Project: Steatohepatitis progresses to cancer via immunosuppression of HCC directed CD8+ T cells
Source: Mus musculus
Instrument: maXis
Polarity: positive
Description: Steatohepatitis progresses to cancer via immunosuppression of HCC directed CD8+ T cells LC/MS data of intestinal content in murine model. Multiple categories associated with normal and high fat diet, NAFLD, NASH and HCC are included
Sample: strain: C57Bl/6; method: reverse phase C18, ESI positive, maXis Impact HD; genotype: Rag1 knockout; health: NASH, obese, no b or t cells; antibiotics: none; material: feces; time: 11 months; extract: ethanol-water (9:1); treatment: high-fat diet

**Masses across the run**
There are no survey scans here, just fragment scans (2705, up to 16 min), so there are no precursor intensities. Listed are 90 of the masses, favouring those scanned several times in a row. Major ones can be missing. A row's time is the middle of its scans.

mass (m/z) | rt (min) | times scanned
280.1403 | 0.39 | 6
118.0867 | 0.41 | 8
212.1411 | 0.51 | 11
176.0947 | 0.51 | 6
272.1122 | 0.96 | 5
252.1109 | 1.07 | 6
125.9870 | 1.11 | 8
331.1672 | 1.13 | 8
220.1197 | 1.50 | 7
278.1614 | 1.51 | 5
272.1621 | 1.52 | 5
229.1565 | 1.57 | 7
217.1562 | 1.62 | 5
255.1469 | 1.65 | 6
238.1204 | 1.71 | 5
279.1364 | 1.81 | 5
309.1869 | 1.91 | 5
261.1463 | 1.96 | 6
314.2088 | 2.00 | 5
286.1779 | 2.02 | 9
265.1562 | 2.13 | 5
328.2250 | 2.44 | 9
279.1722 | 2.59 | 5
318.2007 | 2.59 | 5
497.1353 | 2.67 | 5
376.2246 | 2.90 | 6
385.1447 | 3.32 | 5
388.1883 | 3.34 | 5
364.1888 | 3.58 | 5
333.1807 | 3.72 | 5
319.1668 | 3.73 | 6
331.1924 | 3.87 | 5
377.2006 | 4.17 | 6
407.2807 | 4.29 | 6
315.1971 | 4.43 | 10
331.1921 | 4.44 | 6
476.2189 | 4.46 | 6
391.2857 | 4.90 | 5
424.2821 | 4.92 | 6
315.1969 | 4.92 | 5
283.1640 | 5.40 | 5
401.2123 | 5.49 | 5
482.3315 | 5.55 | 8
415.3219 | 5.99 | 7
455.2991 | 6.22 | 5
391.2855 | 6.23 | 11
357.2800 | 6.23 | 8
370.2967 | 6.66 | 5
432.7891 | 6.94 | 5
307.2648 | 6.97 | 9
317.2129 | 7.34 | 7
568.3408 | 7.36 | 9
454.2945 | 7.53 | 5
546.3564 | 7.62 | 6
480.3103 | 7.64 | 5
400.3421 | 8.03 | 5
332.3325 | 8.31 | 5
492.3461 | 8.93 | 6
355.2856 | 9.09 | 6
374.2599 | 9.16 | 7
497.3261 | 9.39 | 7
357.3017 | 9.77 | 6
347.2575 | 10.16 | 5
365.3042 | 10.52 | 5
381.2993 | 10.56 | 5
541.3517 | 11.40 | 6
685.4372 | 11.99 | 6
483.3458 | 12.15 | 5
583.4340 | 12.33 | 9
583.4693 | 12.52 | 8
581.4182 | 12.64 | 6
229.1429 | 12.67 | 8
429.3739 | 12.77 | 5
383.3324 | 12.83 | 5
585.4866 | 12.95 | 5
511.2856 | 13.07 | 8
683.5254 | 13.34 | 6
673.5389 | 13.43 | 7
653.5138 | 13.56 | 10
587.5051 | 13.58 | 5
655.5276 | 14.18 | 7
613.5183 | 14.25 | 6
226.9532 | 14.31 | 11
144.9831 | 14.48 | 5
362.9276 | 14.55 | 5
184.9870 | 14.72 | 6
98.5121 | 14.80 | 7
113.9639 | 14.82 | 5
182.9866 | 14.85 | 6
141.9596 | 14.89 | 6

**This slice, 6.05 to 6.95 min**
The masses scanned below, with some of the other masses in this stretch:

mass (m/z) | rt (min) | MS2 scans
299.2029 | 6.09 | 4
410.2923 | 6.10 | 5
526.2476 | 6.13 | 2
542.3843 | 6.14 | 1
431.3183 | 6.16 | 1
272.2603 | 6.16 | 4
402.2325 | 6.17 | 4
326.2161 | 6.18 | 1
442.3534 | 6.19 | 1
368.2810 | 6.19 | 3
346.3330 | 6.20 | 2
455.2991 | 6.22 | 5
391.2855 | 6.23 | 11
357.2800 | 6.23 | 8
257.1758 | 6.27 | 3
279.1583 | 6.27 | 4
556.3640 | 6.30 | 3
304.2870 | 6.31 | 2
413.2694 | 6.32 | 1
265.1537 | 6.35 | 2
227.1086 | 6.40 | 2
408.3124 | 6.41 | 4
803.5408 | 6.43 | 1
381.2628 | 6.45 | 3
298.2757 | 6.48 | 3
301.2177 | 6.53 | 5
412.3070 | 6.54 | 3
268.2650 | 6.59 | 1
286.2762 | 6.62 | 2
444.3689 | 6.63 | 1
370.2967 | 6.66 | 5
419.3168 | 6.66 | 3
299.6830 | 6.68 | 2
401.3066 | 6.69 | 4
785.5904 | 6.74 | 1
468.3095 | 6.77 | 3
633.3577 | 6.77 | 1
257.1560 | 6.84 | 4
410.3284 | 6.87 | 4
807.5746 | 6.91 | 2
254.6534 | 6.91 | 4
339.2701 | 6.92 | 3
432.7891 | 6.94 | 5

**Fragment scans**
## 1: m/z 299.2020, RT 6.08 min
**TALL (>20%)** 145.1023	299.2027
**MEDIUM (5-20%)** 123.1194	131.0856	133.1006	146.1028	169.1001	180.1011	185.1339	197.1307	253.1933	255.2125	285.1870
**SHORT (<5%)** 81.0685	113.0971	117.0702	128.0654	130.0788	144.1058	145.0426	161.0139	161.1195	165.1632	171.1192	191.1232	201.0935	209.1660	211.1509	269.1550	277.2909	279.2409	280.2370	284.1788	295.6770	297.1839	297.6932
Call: Composition C20H27O2+; not identified further.
Peak assignments:
- m/z 131.0856 C10H11+
- m/z 145.1023 C11H13+
- m/z 185.1339 C14H17+
- m/z 255.2125 C19H27+ (CO2 lost)
- m/z 285.1870 C19H25O2+ (CH2 lost)
- m/z 299.2027 C20H27O2+ (precursor)

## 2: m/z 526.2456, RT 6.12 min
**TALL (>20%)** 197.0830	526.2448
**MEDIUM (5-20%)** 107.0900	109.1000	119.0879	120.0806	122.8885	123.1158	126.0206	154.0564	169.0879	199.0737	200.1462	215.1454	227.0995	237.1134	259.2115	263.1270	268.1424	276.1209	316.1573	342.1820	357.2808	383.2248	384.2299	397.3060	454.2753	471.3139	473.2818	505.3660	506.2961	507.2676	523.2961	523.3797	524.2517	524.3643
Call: Low-mass fragments fit 169.0879 C9H13O3+, 120.0806 C8H10N+. No formula scored well. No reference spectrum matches.

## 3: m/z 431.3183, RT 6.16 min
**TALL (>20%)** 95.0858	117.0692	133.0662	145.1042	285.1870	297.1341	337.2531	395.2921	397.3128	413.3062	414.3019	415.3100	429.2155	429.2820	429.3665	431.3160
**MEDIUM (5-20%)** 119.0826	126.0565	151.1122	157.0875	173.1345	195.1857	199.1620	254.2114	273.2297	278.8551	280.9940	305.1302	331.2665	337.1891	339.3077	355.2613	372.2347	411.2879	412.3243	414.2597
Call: Best ion formula, uncertain: C27H43O4+.

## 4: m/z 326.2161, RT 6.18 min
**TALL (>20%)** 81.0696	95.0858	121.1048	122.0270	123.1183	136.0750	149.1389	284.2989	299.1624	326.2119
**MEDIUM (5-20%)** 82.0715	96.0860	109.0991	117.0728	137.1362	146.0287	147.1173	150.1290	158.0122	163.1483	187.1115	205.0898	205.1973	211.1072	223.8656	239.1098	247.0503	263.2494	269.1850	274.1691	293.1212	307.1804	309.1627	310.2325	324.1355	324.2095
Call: Best ion formula, uncertain: C18H32NO2S+.

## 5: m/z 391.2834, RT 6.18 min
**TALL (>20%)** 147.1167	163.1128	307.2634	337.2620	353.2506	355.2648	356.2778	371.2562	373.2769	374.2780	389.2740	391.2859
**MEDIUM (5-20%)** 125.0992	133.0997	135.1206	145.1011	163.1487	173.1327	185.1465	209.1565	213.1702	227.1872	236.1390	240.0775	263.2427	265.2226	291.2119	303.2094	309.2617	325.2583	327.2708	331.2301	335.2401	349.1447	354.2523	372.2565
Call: Best ion formula, uncertain: C24H39O4+.

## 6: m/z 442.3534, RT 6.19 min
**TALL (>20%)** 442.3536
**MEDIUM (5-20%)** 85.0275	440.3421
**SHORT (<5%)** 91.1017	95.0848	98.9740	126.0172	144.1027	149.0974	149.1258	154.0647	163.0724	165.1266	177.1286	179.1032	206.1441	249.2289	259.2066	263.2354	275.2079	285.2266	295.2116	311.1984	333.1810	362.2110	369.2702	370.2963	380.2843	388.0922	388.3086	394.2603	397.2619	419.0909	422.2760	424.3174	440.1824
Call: [M+H]+ of CAR 18:1;O, C25H47NO5 (rule-based lipid annotation). Only the carbons, unsaturation and extra oxygens of the chain are known.
Peak assignments:
- m/z 144.1027 C7H14NO2+
- m/z 149.0974 C10H13O+
- m/z 177.1286 C12H17O+
- m/z 370.2963 C21H40NO4+ (C4H8O lost)
- m/z 388.3086 C21H42NO5+ (C4H6 lost)
- m/z 442.3536 C25H48NO5+ (precursor)

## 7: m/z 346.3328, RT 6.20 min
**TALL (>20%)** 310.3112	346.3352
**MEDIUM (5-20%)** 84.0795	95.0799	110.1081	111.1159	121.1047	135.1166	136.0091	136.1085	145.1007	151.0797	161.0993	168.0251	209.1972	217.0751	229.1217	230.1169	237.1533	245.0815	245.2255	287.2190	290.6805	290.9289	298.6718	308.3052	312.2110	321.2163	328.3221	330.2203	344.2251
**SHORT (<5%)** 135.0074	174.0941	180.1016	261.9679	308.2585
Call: Composition C20H44NO3+; not identified further.

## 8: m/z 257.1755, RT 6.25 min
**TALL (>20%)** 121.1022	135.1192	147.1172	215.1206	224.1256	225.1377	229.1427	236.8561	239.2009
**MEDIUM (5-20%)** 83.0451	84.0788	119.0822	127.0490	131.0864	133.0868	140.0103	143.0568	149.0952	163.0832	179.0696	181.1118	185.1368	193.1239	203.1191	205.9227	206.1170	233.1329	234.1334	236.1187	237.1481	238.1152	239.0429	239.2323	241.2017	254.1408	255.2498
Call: Best ion formula, uncertain: C14H25O4+. This scan alone may not settle the call. Some main peaks are unassigned, so the spectrum may be mixed.

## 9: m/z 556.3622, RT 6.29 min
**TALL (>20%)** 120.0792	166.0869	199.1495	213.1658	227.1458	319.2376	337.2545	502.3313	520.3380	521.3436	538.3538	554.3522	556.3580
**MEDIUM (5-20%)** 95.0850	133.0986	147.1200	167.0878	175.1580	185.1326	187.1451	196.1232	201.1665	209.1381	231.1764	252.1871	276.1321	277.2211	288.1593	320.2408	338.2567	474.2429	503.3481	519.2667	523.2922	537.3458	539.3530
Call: Likely Phe-CA, CC(CCC(=O)NC(Cc1ccccc1)C(=O)O)C1CCC2C3C(O)CC4CC(O)CCC4(C)C3CC(O)C12C or a close isomer (C33H49NO6, [M+H]+).
Structure candidates for C33H49NO6 [M+H]+, most likely first:
- Phe-CA, CC(CCC(=O)NC(Cc1ccccc1)C(=O)O)C1CCC2C3C(O)CC4CC(O)CCC4(C)C3CC(O)C12C: 0.41
- other: 0.59
Peak assignments:
- m/z 166.0869 C9H12NO2+
- m/z 185.1326 C14H17+
- m/z 199.1495 C15H19+
- m/z 213.1658 C16H21+
- m/z 231.1764 C16H23O+
- m/z 288.1593 C17H22NO3+
- m/z 337.2545 C24H33O+
- m/z 537.3458 C33H47NO5+•
- m/z 538.3538 C33H48NO5+ (H2O lost)

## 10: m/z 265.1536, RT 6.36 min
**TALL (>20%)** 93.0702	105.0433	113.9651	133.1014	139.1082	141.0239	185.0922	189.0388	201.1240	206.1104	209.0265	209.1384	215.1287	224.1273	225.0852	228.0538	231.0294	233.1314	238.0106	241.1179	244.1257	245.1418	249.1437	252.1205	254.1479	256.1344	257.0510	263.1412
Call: Low-mass fragments fit 133.1014 C10H13+, 93.0702 C7H9+. No formula scored well. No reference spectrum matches.

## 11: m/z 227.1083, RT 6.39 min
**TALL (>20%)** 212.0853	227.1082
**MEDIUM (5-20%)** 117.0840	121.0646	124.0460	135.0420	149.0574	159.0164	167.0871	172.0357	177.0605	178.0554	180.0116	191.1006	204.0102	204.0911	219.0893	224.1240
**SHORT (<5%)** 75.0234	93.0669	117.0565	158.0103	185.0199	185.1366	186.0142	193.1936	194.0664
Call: Best ion formula, uncertain: C15H15O2+.

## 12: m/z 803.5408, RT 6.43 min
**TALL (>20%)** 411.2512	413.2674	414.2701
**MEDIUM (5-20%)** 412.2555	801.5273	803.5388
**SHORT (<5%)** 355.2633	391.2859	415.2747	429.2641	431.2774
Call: Composition C48H76NaO8+; not identified further.
Peak assignments:
- m/z 411.2512 C24H36NaO4+
- m/z 413.2674 C24H38NaO4+
- m/z 803.5388 C48H76NaO8+ (precursor)

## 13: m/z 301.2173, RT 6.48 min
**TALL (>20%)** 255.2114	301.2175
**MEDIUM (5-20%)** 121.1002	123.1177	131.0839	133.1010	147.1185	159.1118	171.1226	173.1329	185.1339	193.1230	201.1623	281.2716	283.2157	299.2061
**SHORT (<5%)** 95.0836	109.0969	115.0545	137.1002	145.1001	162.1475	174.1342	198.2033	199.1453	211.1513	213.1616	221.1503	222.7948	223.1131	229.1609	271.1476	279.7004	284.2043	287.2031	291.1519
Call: Composition C20H29O2+; not identified further.
Peak assignments:
- m/z 115.0545 C9H7+
- m/z 123.1177 C9H15+
- m/z 133.1010 C10H13+
- m/z 147.1185 C11H15+
- m/z 173.1329 C13H17+
- m/z 185.1339 C14H17+
- m/z 193.1230 C12H17O2+
- m/z 229.1609 C16H21O+ (C4H8O lost)
- m/z 255.2114 C19H27+ (CH2O2 lost)
- m/z 287.2031 C19H27O2+ (CH2 lost)
- m/z 301.2175 C20H29O2+ (precursor)

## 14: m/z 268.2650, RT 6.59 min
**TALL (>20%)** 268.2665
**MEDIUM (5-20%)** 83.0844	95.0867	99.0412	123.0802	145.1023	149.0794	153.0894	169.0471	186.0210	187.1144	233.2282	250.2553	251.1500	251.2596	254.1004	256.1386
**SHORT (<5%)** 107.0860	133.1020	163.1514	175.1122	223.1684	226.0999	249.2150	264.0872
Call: Composition C17H34NO+; not identified further. This scan alone may not settle the call.

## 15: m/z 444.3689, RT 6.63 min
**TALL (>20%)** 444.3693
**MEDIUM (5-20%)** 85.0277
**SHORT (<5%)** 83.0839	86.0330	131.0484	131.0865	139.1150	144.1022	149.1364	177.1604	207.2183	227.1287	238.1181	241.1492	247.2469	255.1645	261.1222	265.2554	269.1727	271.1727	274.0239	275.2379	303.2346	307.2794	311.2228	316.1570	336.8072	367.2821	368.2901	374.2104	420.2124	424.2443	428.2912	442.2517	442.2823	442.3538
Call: CAR 18:0;O, C25H49NO5, [M+H]+; acylcarnitine by its class-specific fragments.
Peak assignments:
- m/z 131.0865 C10H11+
- m/z 144.1022 C7H14NO2+
- m/z 227.1287 C12H19O4+
- m/z 265.2554 C18H33O+
- m/z 444.3693 C25H50NO5+ (precursor)

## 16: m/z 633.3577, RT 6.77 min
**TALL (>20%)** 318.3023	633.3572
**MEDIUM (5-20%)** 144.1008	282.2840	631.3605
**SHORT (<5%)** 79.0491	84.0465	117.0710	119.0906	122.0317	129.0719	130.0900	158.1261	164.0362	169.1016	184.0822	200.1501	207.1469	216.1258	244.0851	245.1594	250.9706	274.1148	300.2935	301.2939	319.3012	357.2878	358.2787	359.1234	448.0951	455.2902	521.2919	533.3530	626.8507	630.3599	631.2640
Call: Low-mass fragments fit 169.1016 C13H13+, 117.0710 C9H9+. No formula scored well. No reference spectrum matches.

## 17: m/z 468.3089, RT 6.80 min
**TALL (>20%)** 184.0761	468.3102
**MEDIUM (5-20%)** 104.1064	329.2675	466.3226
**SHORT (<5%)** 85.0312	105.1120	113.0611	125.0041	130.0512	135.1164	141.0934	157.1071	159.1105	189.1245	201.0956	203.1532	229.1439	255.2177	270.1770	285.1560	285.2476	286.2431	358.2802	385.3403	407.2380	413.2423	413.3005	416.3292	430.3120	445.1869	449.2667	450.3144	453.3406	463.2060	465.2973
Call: Composition C22H47NO7P+; not identified further.
Peak assignments:
- m/z 113.0611 C6H9O2+
- m/z 130.0512 C5H8NO3+
- m/z 184.0761 C12H10NO+
- m/z 229.1439 C12H21O4+
- m/z 468.3102 C22H47NO7P+ (precursor)

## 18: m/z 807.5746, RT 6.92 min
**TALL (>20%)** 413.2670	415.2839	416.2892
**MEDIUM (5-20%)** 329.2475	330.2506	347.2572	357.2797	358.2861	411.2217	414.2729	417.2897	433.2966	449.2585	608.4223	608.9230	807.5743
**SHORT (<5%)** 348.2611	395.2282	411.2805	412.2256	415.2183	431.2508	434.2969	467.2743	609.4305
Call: Composition C48H80NaO8+; not identified further.
Peak assignments:
- m/z 347.2572 C20H36NaO3+
- m/z 413.2670 C24H38NaO4+
- m/z 415.2839 C24H40NaO4+
- m/z 449.2585 C25H37O7+

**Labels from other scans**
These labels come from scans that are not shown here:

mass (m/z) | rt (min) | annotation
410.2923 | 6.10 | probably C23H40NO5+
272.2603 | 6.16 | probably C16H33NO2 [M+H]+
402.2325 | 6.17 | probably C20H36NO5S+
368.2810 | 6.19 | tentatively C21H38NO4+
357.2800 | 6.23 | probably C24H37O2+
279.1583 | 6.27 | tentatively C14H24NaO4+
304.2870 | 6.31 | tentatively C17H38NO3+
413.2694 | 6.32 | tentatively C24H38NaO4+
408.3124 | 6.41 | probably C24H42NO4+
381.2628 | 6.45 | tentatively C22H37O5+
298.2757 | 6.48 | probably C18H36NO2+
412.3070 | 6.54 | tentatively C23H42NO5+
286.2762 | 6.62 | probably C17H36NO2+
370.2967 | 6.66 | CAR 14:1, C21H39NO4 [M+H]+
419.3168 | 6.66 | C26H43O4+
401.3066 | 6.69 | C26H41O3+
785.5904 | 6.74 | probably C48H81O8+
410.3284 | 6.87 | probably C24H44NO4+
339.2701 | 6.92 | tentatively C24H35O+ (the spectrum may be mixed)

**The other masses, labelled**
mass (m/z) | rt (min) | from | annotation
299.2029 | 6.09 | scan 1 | C20H27O2+
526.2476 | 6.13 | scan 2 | no label
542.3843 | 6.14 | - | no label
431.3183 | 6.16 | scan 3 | tentatively C27H43O4+
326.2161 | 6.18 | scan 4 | tentatively C18H32NO2S+
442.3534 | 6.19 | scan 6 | CAR 18:1;O, C25H47NO5 [M+H]+
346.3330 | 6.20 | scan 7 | probably C20H44NO3+
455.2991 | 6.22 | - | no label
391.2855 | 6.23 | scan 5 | tentatively C24H39O4+
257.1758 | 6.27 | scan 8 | tentatively C14H25O4+ (the spectrum may be mixed)
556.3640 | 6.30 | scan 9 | likely Phe-CA or an isomer, C33H49NO6 [M+H]+
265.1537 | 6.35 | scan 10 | no label
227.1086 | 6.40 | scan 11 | tentatively C15H15O2+
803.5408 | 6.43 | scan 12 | C48H76NaO8+
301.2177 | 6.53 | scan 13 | C20H29O2+
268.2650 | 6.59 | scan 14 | probably C17H34NO+
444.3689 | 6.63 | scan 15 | CAR 18:0;O, C25H49NO5 [M+H]+
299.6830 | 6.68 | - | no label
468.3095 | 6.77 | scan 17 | C22H47NO7P+
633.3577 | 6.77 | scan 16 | no label
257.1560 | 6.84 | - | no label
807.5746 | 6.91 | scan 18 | C48H80NaO8+
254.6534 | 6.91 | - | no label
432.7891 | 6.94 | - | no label